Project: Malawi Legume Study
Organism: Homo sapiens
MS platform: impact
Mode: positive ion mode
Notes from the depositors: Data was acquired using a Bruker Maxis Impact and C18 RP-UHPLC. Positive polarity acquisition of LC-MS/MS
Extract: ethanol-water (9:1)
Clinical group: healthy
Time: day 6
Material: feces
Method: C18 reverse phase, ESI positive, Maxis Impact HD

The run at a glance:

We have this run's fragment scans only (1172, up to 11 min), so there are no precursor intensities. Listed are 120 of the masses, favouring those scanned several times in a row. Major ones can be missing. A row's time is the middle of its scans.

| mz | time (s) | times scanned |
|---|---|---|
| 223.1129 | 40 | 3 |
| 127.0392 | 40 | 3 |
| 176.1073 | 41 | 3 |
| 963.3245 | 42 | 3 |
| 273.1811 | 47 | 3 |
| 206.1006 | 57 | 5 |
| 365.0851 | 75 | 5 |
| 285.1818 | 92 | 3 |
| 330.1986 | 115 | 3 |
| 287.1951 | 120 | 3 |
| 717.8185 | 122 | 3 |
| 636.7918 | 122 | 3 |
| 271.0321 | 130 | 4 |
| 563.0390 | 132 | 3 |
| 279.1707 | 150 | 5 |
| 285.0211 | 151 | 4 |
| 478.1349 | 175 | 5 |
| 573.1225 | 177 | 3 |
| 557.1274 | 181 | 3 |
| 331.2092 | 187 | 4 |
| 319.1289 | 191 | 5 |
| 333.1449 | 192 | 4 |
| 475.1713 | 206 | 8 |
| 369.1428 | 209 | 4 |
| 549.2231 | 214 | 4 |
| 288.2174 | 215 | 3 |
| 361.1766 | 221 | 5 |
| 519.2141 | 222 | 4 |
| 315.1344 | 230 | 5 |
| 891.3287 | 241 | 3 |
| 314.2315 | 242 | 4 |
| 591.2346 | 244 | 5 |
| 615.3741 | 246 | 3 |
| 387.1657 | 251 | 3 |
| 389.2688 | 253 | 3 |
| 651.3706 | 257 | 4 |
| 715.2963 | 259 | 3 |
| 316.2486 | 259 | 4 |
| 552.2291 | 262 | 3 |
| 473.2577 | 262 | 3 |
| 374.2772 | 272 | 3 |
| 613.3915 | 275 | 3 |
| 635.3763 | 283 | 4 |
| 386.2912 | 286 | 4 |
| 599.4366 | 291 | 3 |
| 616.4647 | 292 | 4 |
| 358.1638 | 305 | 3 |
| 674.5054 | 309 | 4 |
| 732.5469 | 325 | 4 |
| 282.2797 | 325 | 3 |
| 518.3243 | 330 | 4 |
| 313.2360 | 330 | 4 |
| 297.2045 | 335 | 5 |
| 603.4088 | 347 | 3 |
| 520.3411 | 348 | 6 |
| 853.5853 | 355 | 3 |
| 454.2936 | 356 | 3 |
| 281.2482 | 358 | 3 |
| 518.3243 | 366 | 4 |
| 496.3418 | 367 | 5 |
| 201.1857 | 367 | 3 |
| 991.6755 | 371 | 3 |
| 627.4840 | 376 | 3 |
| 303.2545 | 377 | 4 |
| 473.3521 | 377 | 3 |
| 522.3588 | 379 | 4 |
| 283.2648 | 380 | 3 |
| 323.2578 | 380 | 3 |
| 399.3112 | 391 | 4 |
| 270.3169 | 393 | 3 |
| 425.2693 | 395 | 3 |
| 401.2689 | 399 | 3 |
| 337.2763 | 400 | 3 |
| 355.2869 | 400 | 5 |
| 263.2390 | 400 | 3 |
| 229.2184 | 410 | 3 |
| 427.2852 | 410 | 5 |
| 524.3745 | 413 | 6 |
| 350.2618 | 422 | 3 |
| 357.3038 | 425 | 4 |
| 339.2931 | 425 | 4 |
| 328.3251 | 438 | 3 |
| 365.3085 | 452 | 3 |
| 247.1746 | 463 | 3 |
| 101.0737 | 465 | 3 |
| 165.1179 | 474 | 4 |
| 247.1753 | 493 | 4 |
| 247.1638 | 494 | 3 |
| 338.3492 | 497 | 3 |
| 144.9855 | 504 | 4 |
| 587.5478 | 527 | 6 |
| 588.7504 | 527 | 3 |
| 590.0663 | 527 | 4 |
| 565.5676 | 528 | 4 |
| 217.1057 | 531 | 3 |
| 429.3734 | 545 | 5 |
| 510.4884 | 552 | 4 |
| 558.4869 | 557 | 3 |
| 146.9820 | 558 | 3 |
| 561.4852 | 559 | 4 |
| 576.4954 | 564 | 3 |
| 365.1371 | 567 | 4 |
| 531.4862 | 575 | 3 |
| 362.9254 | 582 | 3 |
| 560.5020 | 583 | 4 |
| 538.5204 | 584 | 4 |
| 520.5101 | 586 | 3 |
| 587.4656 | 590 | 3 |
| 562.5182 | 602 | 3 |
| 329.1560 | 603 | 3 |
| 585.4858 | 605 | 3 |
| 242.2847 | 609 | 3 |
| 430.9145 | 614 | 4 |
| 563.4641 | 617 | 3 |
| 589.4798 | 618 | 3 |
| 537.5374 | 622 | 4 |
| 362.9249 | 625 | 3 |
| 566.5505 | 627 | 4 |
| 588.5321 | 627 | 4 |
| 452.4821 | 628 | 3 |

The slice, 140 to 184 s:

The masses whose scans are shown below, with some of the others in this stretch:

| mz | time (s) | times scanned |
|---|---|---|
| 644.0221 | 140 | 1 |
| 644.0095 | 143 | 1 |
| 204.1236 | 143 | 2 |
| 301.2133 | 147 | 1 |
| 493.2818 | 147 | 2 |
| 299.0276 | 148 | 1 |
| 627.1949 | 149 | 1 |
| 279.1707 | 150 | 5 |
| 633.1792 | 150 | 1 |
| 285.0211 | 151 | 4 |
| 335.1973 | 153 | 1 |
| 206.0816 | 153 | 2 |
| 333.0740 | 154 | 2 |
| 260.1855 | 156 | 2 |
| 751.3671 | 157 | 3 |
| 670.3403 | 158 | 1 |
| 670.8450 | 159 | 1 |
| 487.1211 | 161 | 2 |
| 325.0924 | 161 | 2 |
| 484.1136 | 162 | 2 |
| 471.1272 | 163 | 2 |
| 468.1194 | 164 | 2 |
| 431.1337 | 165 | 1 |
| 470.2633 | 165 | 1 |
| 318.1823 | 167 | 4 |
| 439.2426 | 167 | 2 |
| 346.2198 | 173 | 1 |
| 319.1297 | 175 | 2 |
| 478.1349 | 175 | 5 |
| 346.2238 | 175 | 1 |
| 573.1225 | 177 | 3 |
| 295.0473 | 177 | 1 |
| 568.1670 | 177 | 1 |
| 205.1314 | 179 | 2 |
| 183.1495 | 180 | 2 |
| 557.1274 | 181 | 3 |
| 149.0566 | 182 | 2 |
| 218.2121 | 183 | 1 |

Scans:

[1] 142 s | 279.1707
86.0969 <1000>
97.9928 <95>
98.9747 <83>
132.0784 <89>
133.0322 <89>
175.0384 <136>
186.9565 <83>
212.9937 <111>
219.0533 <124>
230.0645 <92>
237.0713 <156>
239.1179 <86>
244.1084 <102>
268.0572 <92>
C15H23N2O3+; most likely C15H22N2O3 as [M+H]+. No structure assigned. (p = 0.84).
Candidates for C15H22N2O3 [M+H]+, with the chance of each: tolycaine, CCN(CC)CC(=O)Nc1c(C)cccc1C(=O)OC, p=34% | H-Leu-Phe-OH, CC(C)CC(N)C(=O)NC(Cc1ccccc1)C(=O)O, p=5% | none of these, p=61%
Peak assignments: 86.0969 C5H12N+

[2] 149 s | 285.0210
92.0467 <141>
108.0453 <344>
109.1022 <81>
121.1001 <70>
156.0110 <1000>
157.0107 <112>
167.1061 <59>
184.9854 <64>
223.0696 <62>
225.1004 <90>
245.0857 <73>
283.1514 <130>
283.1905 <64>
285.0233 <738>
[M+H]+ of C10H9ClN4O2S; best candidate, uncertain: Sulfachloropyridazine, Nc1ccc(S(=O)(=O)Nc2ccc(Cl)nn2)cc1. (p = 0.56). Likely class: Benzene and substituted derivatives.
Candidates for C10H9ClN4O2S [M+H]+, with the chance of each: Sulfachloropyridazine, Nc1ccc(S(=O)(=O)Nc2ccc(Cl)nn2)cc1, p=56% | Sulfaclozine, Nc1ccc(S(=O)(=O)Nc2cncc(Cl)n2)cc1, p=25% | none of these, p=19%
Peak assignments: 108.0453 C6H6NO+ | 156.0110 C6H6NO2S+ | 184.9854 C5H2ClN4O2+ | 285.0233 precursor

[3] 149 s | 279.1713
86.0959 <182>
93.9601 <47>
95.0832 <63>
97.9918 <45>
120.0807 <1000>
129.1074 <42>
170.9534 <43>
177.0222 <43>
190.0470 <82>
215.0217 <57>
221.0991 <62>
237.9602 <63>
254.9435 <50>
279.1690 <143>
C15H23N2O3+; most likely C15H22N2O3 as [M+H]+. No structure assigned. This scan alone may not settle the call. (p = 0.91).
Peak assignments: 86.0959 C5H12N+ | 120.0807 C8H10N+ | 279.1690 precursor

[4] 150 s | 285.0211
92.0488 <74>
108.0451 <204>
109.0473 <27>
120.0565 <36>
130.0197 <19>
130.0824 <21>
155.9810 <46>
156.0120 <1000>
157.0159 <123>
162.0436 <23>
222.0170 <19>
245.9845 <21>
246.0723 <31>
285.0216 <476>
Likely Sulfachloropyridazine, Nc1ccc(S(=O)(=O)Nc2ccc(Cl)nn2)cc1 (C10H9ClN4O2S, [M+H]+). (p = 0.88). Likely class: Benzene and substituted derivatives.
Candidates for C10H9ClN4O2S [M+H]+, with the chance of each: Sulfachloropyridazine, Nc1ccc(S(=O)(=O)Nc2ccc(Cl)nn2)cc1, p=88% | Sulfaclozine, Nc1ccc(S(=O)(=O)Nc2cncc(Cl)n2)cc1, p=4% | none of these, p=8%
Peak assignments: 92.0488 C6H6N+ (piece *c1ccc(N)cc1) | 108.0451 C6H6NO+ | 156.0120 C6H6NO2S+ (piece *S(=O)(=O)c1ccc(N)cc1) | 285.0216 precursor

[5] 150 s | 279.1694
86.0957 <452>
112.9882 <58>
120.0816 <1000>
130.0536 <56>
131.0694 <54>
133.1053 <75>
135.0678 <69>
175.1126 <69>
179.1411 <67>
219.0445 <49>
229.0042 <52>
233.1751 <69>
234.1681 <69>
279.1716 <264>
Tentatively H-Phe-Leu-OH, CC(C)CC(NC(=O)C(N)Cc1ccccc1)C(=O)O or a related isomer (C15H22N2O3, [M+H]+). (p = 0.50). Likely class: Carboxylic acids and derivatives.
Peak assignments: 86.0957 C5H12N+ | 120.0816 C8H10N+ | 131.0694 C6H11O3+ | 175.1126 C12H15O+ | 279.1716 precursor

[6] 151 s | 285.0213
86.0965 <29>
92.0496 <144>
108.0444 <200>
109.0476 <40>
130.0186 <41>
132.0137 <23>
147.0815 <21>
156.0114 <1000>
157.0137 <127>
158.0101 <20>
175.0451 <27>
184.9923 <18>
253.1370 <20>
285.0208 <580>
Likely Sulfachloropyridazine, Nc1ccc(S(=O)(=O)Nc2ccc(Cl)nn2)cc1 (C10H9ClN4O2S, [M+H]+). (p = 0.89).
Candidates for C10H9ClN4O2S [M+H]+, with the chance of each: Sulfachloropyridazine, Nc1ccc(S(=O)(=O)Nc2ccc(Cl)nn2)cc1, p=89% | Sulfaclozine, Nc1ccc(S(=O)(=O)Nc2cncc(Cl)n2)cc1, p=4% | none of these, p=7%
Peak assignments: 92.0496 C6H6N+ (piece *c1ccc(N)cc1) | 108.0444 C6H6NO+ | 156.0114 C6H6NO2S+ (piece *S(=O)(=O)c1ccc(N)cc1) | 285.0208 precursor

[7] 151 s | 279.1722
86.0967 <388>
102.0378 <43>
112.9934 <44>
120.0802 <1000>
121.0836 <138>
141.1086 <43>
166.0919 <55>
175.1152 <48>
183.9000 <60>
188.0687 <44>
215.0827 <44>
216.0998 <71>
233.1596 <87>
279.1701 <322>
C15H23N2O3+; most likely C15H22N2O3 as [M+H]+. No structure assigned. (p = 0.74). Likely class: Carboxylic acids and derivatives. This scan alone may not settle the call.
Candidates for C15H22N2O3 [M+H]+, with the chance of each: H-Leu-Phe-OH, CC(C)CC(N)C(=O)NC(Cc1ccccc1)C(=O)O, p=13% | none of these, p=87%
Peak assignments: 86.0967 C5H12N+ | 120.0802 C8H10N+ | 279.1701 precursor

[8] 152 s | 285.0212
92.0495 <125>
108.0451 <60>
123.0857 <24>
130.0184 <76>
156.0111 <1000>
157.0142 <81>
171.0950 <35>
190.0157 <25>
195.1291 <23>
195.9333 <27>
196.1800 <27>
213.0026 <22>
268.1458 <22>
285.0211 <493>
Likely Sulfachloropyridazine, Nc1ccc(S(=O)(=O)Nc2ccc(Cl)nn2)cc1 (C10H9ClN4O2S, [M+H]+). (p = 0.87). Likely class: Benzene and substituted derivatives.
Candidates for C10H9ClN4O2S [M+H]+, with the chance of each: Sulfachloropyridazine, Nc1ccc(S(=O)(=O)Nc2ccc(Cl)nn2)cc1, p=87% | Sulfaclozine, Nc1ccc(S(=O)(=O)Nc2cncc(Cl)n2)cc1, p=4% | none of these, p=9%
Peak assignments: 92.0495 C6H6N+ (piece *c1ccc(N)cc1) | 108.0451 C6H6NO+ | 156.0111 C6H6NO2S+ (piece *S(=O)(=O)c1ccc(N)cc1) | 285.0211 precursor

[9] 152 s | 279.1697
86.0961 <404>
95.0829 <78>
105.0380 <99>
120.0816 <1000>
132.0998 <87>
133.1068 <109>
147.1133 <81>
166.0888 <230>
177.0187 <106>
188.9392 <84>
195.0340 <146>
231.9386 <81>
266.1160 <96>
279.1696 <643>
C15H23N2O3+; most likely C15H22N2O3 as [M+H]+. No structure assigned. (p = 0.82). Likely class: Carboxylic acids and derivatives.
Candidates for C15H22N2O3 [M+H]+, with the chance of each: H-Leu-Phe-OH, CC(C)CC(N)C(=O)NC(Cc1ccccc1)C(=O)O, p=20% | none of these, p=80%
Peak assignments: 86.0961 C5H12N+ | 120.0816 C8H10N+ | 147.1133 C6H15N2O2+ | 279.1696 precursor

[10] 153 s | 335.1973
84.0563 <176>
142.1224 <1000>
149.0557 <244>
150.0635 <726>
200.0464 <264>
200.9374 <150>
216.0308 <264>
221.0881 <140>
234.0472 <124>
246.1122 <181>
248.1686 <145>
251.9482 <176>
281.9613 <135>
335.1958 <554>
C18H27N2O4+; most likely C18H26N2O4 as [M+H]+. No structure assigned. This scan alone may not settle the call. (p = 0.75).
Peak assignments: 142.1224 C8H16NO+ | 149.0557 C4H9N2O4+ | 246.1122 C14H16NO3+ (C4H11NO lost) | 335.1958 precursor

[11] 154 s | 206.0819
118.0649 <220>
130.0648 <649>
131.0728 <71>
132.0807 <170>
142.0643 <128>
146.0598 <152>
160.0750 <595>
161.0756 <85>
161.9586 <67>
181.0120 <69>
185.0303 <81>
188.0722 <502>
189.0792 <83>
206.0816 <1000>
Tentative: Indolelactic acid (C11H11NO3, [M+H]+), O=C(O)C(O)Cc1c[nH]c2ccccc12, or a close isomer. Class: Organoheterocyclic compounds > Indoles and derivatives.
Peak assignments: 118.0649 C8H8N+ (C3H4O3 lost) | 130.0648 C9H8N+ (C2H4O3 lost) | 132.0807 C9H10N+ (C2H2O3 lost) | 142.0643 C10H8N+ (CH2O2 + H2O lost) | 146.0598 C9H8NO+ (C2H4O2 lost) | 160.0750 C10H10NO+ (CH2O2 lost) | 188.0722 C11H10NO2+ (H2O lost) | 206.0816 precursor

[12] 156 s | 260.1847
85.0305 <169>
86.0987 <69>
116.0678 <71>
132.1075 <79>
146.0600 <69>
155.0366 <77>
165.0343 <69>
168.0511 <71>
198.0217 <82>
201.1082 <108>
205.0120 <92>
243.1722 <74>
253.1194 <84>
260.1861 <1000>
The ion is C13H26NO4+. This scan alone may not settle the call.

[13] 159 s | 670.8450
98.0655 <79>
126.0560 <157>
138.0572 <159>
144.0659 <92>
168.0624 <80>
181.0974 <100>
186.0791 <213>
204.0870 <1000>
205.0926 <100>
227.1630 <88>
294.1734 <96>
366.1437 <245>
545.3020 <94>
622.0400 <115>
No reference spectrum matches. No formula scored well. Fragments with one fitting formula: 144.0659 C6H10NO3+, 126.0560 C6H8NO2+.

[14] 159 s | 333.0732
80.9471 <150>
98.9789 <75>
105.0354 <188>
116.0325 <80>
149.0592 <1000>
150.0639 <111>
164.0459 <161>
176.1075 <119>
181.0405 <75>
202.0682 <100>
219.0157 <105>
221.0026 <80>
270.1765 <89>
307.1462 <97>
Best ion formula, uncertain: C18H14NaO5+. This ion alone may not settle the call. (p = 0.68).
Peak assignments: 149.0592 C9H9O2+

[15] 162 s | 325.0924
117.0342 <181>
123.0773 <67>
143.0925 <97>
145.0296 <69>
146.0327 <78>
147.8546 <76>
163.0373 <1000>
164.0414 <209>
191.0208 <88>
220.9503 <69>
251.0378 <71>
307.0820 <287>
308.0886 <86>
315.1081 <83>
Best ion formula, uncertain: C15H17O8+. Some main peaks are unassigned, so the spectrum may be mixed.

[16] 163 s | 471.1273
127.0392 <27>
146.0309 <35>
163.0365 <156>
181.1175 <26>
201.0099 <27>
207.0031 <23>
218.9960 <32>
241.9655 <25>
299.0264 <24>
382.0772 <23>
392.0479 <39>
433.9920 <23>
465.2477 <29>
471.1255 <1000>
Best ion formula, uncertain: C22H24NaO10+. This ion alone may not settle the call.

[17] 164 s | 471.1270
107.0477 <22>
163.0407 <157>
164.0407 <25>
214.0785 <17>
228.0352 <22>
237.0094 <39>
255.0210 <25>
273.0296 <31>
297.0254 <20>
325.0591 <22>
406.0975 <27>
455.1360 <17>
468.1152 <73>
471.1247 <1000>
Best ion formula, uncertain: C22H24NaO10+. This ion alone may not settle the call.

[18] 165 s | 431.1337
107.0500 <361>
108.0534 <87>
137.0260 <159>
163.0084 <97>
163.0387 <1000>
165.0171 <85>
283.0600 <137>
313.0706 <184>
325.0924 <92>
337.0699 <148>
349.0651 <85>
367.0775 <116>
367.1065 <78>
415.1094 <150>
Best ion formula, uncertain: C22H23O9+. (p = 0.57).
Peak assignments: 107.0500 C7H7O+ | 163.0387 C9H7O3+ | 165.0171 C8H5O4+ | 283.0600 C16H11O5+ | 313.0706 C17H13O6+ | 325.0924 C15H17O8+ | 337.0699 C19H13O6+

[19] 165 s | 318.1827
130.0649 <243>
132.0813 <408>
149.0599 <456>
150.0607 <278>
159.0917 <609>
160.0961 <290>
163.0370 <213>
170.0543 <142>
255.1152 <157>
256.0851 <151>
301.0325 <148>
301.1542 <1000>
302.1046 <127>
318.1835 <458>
C17H24N3O3+; most likely C17H23N3O3 as [M+H]+. No structure assigned. (p = 0.77).
Candidates for C17H23N3O3 [M+H]+, with the chance of each: tryptophylisoleucine, CCC(C)C(NC(=O)C(N)Cc1c[nH]c2ccccc12)C(=O)O, p=39% | CC(C)CC(NC(=O)C(N)Cc1c[nH]c2ccccc12)C(=O)O, p=18% | none of these, p=43%
Peak assignments: 130.0649 C9H8N+ | 132.0813 C9H10N+ | 149.0599 C9H9O2+ | 159.0917 C10H11N2+ | 255.1152 C15H15N2O2+ | 301.1542 C17H21N2O3+ (NH3 lost) | 318.1835 precursor

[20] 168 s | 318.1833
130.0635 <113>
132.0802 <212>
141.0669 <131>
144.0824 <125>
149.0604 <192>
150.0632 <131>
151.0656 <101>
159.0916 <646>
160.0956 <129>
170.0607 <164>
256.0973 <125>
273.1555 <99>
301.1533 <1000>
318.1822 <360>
C17H24N3O3+; most likely C17H23N3O3 as [M+H]+. No structure assigned. (p = 0.77). Likely class: Carboxylic acids and derivatives.
Peak assignments: 132.0802 C9H10N+ | 141.0669 C6H9N2O2+ | 149.0604 C9H9O2+ | 159.0916 C10H11N2+ | 170.0607 C11H8NO+ | 301.1533 C17H21N2O3+ (NH3 lost) | 318.1822 precursor

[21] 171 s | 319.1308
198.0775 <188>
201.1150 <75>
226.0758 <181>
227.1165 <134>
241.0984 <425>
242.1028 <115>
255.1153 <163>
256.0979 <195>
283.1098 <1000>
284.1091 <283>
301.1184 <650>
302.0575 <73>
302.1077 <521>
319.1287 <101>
C16H19N2O5+; most likely C16H18N2O5 as [M+H]+. No structure assigned. (p = 0.82).
Peak assignments: 198.0775 C9H12NO4+ | 227.1165 C14H15N2O+ (C2H4O4 lost) | 241.0984 C14H13N2O2+ (C2H6O3 lost) | 256.0979 C15H14NO3+ (CH5NO2 lost) | 283.1098 C16H15N2O3+ (2 H2O lost) | 301.1184 C16H17N2O4+ (H2O lost) | 319.1287 precursor

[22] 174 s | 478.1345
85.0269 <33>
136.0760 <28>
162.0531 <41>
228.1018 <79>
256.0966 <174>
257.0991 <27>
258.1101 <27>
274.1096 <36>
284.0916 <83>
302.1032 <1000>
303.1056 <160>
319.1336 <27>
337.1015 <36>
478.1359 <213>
The ion is C22H24NO11+. (p = 0.94).
Peak assignments: 228.1018 C14H14NO2+ | 256.0966 C15H14NO3+ | 284.0916 C16H14NO4+ | 302.1032 C16H16NO5+ | 478.1359 precursor

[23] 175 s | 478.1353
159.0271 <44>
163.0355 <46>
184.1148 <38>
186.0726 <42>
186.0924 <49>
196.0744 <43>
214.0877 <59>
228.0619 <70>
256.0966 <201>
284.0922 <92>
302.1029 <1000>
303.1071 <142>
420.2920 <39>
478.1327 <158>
The ion is C22H24NO11+. This scan alone may not settle the call. (p = 0.92).
Peak assignments: 186.0924 C12H12NO+ | 196.0744 C13H10NO+ | 214.0877 C13H12NO2+ | 256.0966 C15H14NO3+ | 284.0922 C16H14NO4+ | 302.1029 C16H16NO5+ | 478.1327 precursor

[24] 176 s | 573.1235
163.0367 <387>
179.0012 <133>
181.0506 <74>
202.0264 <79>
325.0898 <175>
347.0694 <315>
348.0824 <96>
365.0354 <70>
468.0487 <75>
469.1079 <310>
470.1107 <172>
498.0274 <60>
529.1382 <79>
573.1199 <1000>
Best ion formula, uncertain: C25H26NaO14+. (p = 0.80).
Candidates for C25H26O14 [M+Na]+, with the chance of each: O=C(C=Cc1ccc(O)c(O)c1)OCC1OC(OC2OC=C(C(=O)O)C3CC=C(C(=O)O)C23)C(O)C(O)C1O, p=15% | none of these, p=85%
Peak assignments: 163.0367 C7H8NaO3+ | 181.0506 C9H9O4+ | 469.1079 C22H22NaO10+ | 573.1199 precursor

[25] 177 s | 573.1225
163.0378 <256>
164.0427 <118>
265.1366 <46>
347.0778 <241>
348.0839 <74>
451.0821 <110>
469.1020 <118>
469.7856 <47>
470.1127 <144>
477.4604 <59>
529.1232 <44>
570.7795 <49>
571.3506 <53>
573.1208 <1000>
Best ion formula, uncertain: C25H26NaO14+. (p = 0.53).
Candidates for C25H26O14 [M+Na]+, with the chance of each: O=C(C=Cc1ccc(O)c(O)c1)OCC1OC(OC2OC=C(C(=O)O)C3CC=C(C(=O)O)C23)C(O)C(O)C1O, p=12% | none of these, p=88%
Peak assignments: 347.0778 C17H15O8+ | 451.0821 C18H20NaO12+ | 469.1020 C20H21O13+ | 573.1208 precursor

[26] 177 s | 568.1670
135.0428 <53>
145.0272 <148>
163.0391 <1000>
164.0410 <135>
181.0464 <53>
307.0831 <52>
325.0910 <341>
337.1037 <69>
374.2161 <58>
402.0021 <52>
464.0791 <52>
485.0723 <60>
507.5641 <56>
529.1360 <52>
C25H30NO14+; most likely C25H26O14 as [M+NH4]+. No structure assigned. (p = 0.78).
Peak assignments: 135.0428 C8H7O2+ | 145.0272 C9H5O2+ | 163.0391 C9H7O3+ | 307.0831 C15H15O7+ | 325.0910 C15H17O8+ | 464.0791 C20H18NO12+

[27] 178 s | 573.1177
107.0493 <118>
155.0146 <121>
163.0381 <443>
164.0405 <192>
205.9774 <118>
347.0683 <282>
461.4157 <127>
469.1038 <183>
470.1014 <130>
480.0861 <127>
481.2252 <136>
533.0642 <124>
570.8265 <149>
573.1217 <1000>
Appears at about the same time as scan 26, and the two masses fit one molecule, C25H26O14, as [M+NH4]+ there and [M+Na]+ here. So this ion is probably C25H26NaO14+.

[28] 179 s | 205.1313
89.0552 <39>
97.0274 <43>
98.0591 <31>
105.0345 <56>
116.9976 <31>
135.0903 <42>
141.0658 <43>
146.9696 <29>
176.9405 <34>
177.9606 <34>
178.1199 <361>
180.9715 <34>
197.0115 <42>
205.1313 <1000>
The ion is C10H18N2NaO+. This scan alone may not settle the call. (p = 0.92).
Peak assignments: 105.0345 C7H5O+ | 178.1199 C9H17NNaO+ (HCN lost) | 205.1313 precursor

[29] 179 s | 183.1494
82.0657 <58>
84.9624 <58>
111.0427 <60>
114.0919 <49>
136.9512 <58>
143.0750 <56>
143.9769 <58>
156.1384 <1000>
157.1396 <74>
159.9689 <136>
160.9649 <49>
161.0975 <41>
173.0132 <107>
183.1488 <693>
C10H19N2O+; most likely C10H18N2O as [M+H]+. No structure assigned. This scan alone may not settle the call. (p = 0.86).
Peak assignments: 82.0657 C5H8N+ | 114.0919 C6H12NO+ (C4H7N lost) | 156.1384 C9H18NO+ (HCN lost) | 183.1488 precursor

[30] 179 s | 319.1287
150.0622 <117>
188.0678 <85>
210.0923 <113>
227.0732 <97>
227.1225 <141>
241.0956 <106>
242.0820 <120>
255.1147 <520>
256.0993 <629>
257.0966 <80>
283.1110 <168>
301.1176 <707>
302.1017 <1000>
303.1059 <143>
C16H19N2O5+; most likely C16H18N2O5 as [M+H]+. No structure assigned. (p = 0.83).
Candidates for C16H18N2O5 [M+H]+, with the chance of each: C=CC1=C(C)C(=O)NC1=CC1(O)NC(=O)C(CCC(=O)O)=C1C, p=16% | C=CC1=C(C)C(=O)NC1(O)C=C1NC(=O)C(CCC(=O)O)=C1C, p=15% | C=CC1=C(C)C(O)(C=C2NC(=O)C(CCC(=O)O)=C2C)NC1=O, p=12% | C=CC1=C(C)C(=CC2(O)NC(=O)C(CCC(=O)O)=C2C)NC1=O, p=12% | none of these, p=45%
Peak assignments: 210.0923 C14H12NO+ | 241.0956 C14H13N2O2+ (C2H6O3 lost) | 242.0820 C14H12NO3+ (C2H7NO2 lost) | 255.1147 C15H15N2O2+ (CH2O2 + H2O lost) | 301.1176 C16H17N2O4+ (H2O lost) | 302.1017 C16H16NO5+ (NH3 lost)

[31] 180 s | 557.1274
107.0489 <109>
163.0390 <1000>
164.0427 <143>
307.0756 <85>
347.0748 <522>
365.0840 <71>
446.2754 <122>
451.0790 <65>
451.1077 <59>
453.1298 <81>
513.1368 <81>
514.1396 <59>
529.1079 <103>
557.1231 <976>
Best ion formula, uncertain: C25H26NaO13+. (p = 0.85).
Peak assignments: 107.0489 C7H7O+ | 163.0390 C9H7O3+ | 513.1368 C24H26NaO11+ (CO2 lost) | 557.1231 precursor

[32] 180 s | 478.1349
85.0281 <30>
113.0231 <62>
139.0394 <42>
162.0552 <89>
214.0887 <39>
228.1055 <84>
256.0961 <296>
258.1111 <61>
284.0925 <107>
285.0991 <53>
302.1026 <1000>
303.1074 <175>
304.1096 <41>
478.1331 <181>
The ion is C22H24NO11+. (p = 0.94).
Peak assignments: 113.0231 C5H5O3+ | 139.0394 C7H7O3+ | 162.0552 C9H8NO2+ | 256.0961 C15H14NO3+ | 258.1111 C15H16NO3+ | 284.0925 C16H14NO4+ | 302.1026 C16H16NO5+ | 478.1331 precursor

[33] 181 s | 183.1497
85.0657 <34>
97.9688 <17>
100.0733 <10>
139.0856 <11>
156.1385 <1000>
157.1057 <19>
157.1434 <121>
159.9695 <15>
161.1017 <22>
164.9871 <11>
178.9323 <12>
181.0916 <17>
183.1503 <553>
C10H19N2O+; most likely C10H18N2O as [M+H]+. No structure assigned. (p = 0.96).
Peak assignments: 156.1385 C9H18NO+ (HCN lost) | 183.1503 precursor

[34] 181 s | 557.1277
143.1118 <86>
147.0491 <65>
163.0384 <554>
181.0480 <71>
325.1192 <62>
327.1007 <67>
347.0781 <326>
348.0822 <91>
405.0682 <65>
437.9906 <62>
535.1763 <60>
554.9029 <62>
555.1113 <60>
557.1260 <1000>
Best ion formula, uncertain: C25H26NaO13+. (p = 0.53).
Peak assignments: 163.0384 C9H7O3+ | 325.1192 C21H18NaO2+ | 347.0781 C17H15O8+ | 405.0682 C15H17O13+ | 557.1260 precursor

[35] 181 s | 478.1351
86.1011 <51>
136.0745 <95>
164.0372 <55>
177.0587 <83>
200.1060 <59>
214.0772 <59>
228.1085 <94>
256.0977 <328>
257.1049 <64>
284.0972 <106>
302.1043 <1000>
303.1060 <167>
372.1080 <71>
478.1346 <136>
The ion is C22H24NO11+. This scan alone may not settle the call. (p = 0.92).
Peak assignments: 136.0745 C8H10NO+ | 200.1060 C13H14NO+ | 256.0977 C15H14NO3+ | 302.1043 C16H16NO5+ | 372.1080 C19H18NO7+ | 478.1346 precursor

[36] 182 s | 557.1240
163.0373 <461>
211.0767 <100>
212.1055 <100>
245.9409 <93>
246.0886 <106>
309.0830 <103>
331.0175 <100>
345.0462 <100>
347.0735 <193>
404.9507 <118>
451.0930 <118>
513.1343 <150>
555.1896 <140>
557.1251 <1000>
Best ion formula, uncertain: C25H26NaO13+. This scan alone may not settle the call. (p = 0.83).
Peak assignments: 163.0373 C7H8NaO3+ | 211.0767 C14H11O2+ | 309.0830 C11H17O10+ | 345.0462 C13H13O11+ | 513.1343 C24H26NaO11+ (CO2 lost) | 557.1251 precursor

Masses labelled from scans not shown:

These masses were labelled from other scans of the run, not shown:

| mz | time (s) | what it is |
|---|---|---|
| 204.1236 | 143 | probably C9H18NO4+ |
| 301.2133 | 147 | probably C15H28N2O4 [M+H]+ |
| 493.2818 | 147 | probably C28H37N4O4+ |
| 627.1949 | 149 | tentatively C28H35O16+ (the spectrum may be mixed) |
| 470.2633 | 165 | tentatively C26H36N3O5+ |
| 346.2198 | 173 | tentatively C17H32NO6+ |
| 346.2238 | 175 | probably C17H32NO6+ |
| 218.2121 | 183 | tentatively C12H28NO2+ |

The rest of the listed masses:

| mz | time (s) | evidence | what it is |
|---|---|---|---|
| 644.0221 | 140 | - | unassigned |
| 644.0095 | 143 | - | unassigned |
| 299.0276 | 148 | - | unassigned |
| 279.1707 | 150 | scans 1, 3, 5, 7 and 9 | tentatively H-Phe-Leu-OH or an isomer, C15H22N2O3 [M+H]+ |
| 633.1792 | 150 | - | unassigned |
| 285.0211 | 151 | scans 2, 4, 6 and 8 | likely Sulfachloropyridazine, C10H9ClN4O2S [M+H]+, often an added standard |
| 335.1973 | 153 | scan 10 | probably C18H26N2O4 [M+H]+ |
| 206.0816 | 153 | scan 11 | tentatively Indolelactic acid or an isomer, C11H11NO3 [M+H]+ |
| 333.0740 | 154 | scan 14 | tentatively C18H14NaO5+ |
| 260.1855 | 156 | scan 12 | probably C13H26NO4+ |
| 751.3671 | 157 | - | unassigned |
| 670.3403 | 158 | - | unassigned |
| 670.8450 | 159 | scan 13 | unassigned |
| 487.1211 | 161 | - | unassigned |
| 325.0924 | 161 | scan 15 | tentatively C15H17O8+ (the spectrum may be mixed) |
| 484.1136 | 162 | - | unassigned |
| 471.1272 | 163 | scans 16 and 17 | tentatively C22H24NaO10+ |
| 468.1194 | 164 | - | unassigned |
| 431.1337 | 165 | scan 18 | tentatively C22H23O9+ |
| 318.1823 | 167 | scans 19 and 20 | probably C17H23N3O3 [M+H]+ |
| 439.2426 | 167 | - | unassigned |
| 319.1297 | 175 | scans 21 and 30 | probably C16H18N2O5 [M+H]+ |
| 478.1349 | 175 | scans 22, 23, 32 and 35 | C22H24NO11+ |
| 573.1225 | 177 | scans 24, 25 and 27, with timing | probably [M+Na]+ of the molecule that gives 568.1670 (C25H26O14) |
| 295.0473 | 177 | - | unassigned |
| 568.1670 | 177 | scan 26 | probably C25H26O14 [M+NH4]+ |
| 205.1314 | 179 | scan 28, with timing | probably [M+Na]+ of the molecule that gives 183.1495 (C10H18N2O) |
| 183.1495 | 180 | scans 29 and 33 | probably C10H18N2O [M+H]+ |
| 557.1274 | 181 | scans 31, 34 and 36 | tentatively C25H26NaO13+ |
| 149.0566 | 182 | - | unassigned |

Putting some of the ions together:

- At 177 s, 2 masses probably come from one molecule, C25H26O14: 568.1670 [M+NH4]+ and 573.1225 [M+Na]+.
- At 180 s, 2 masses probably come from one molecule, C10H18N2O: 183.1495 [M+H]+ and 205.1314 [M+Na]+.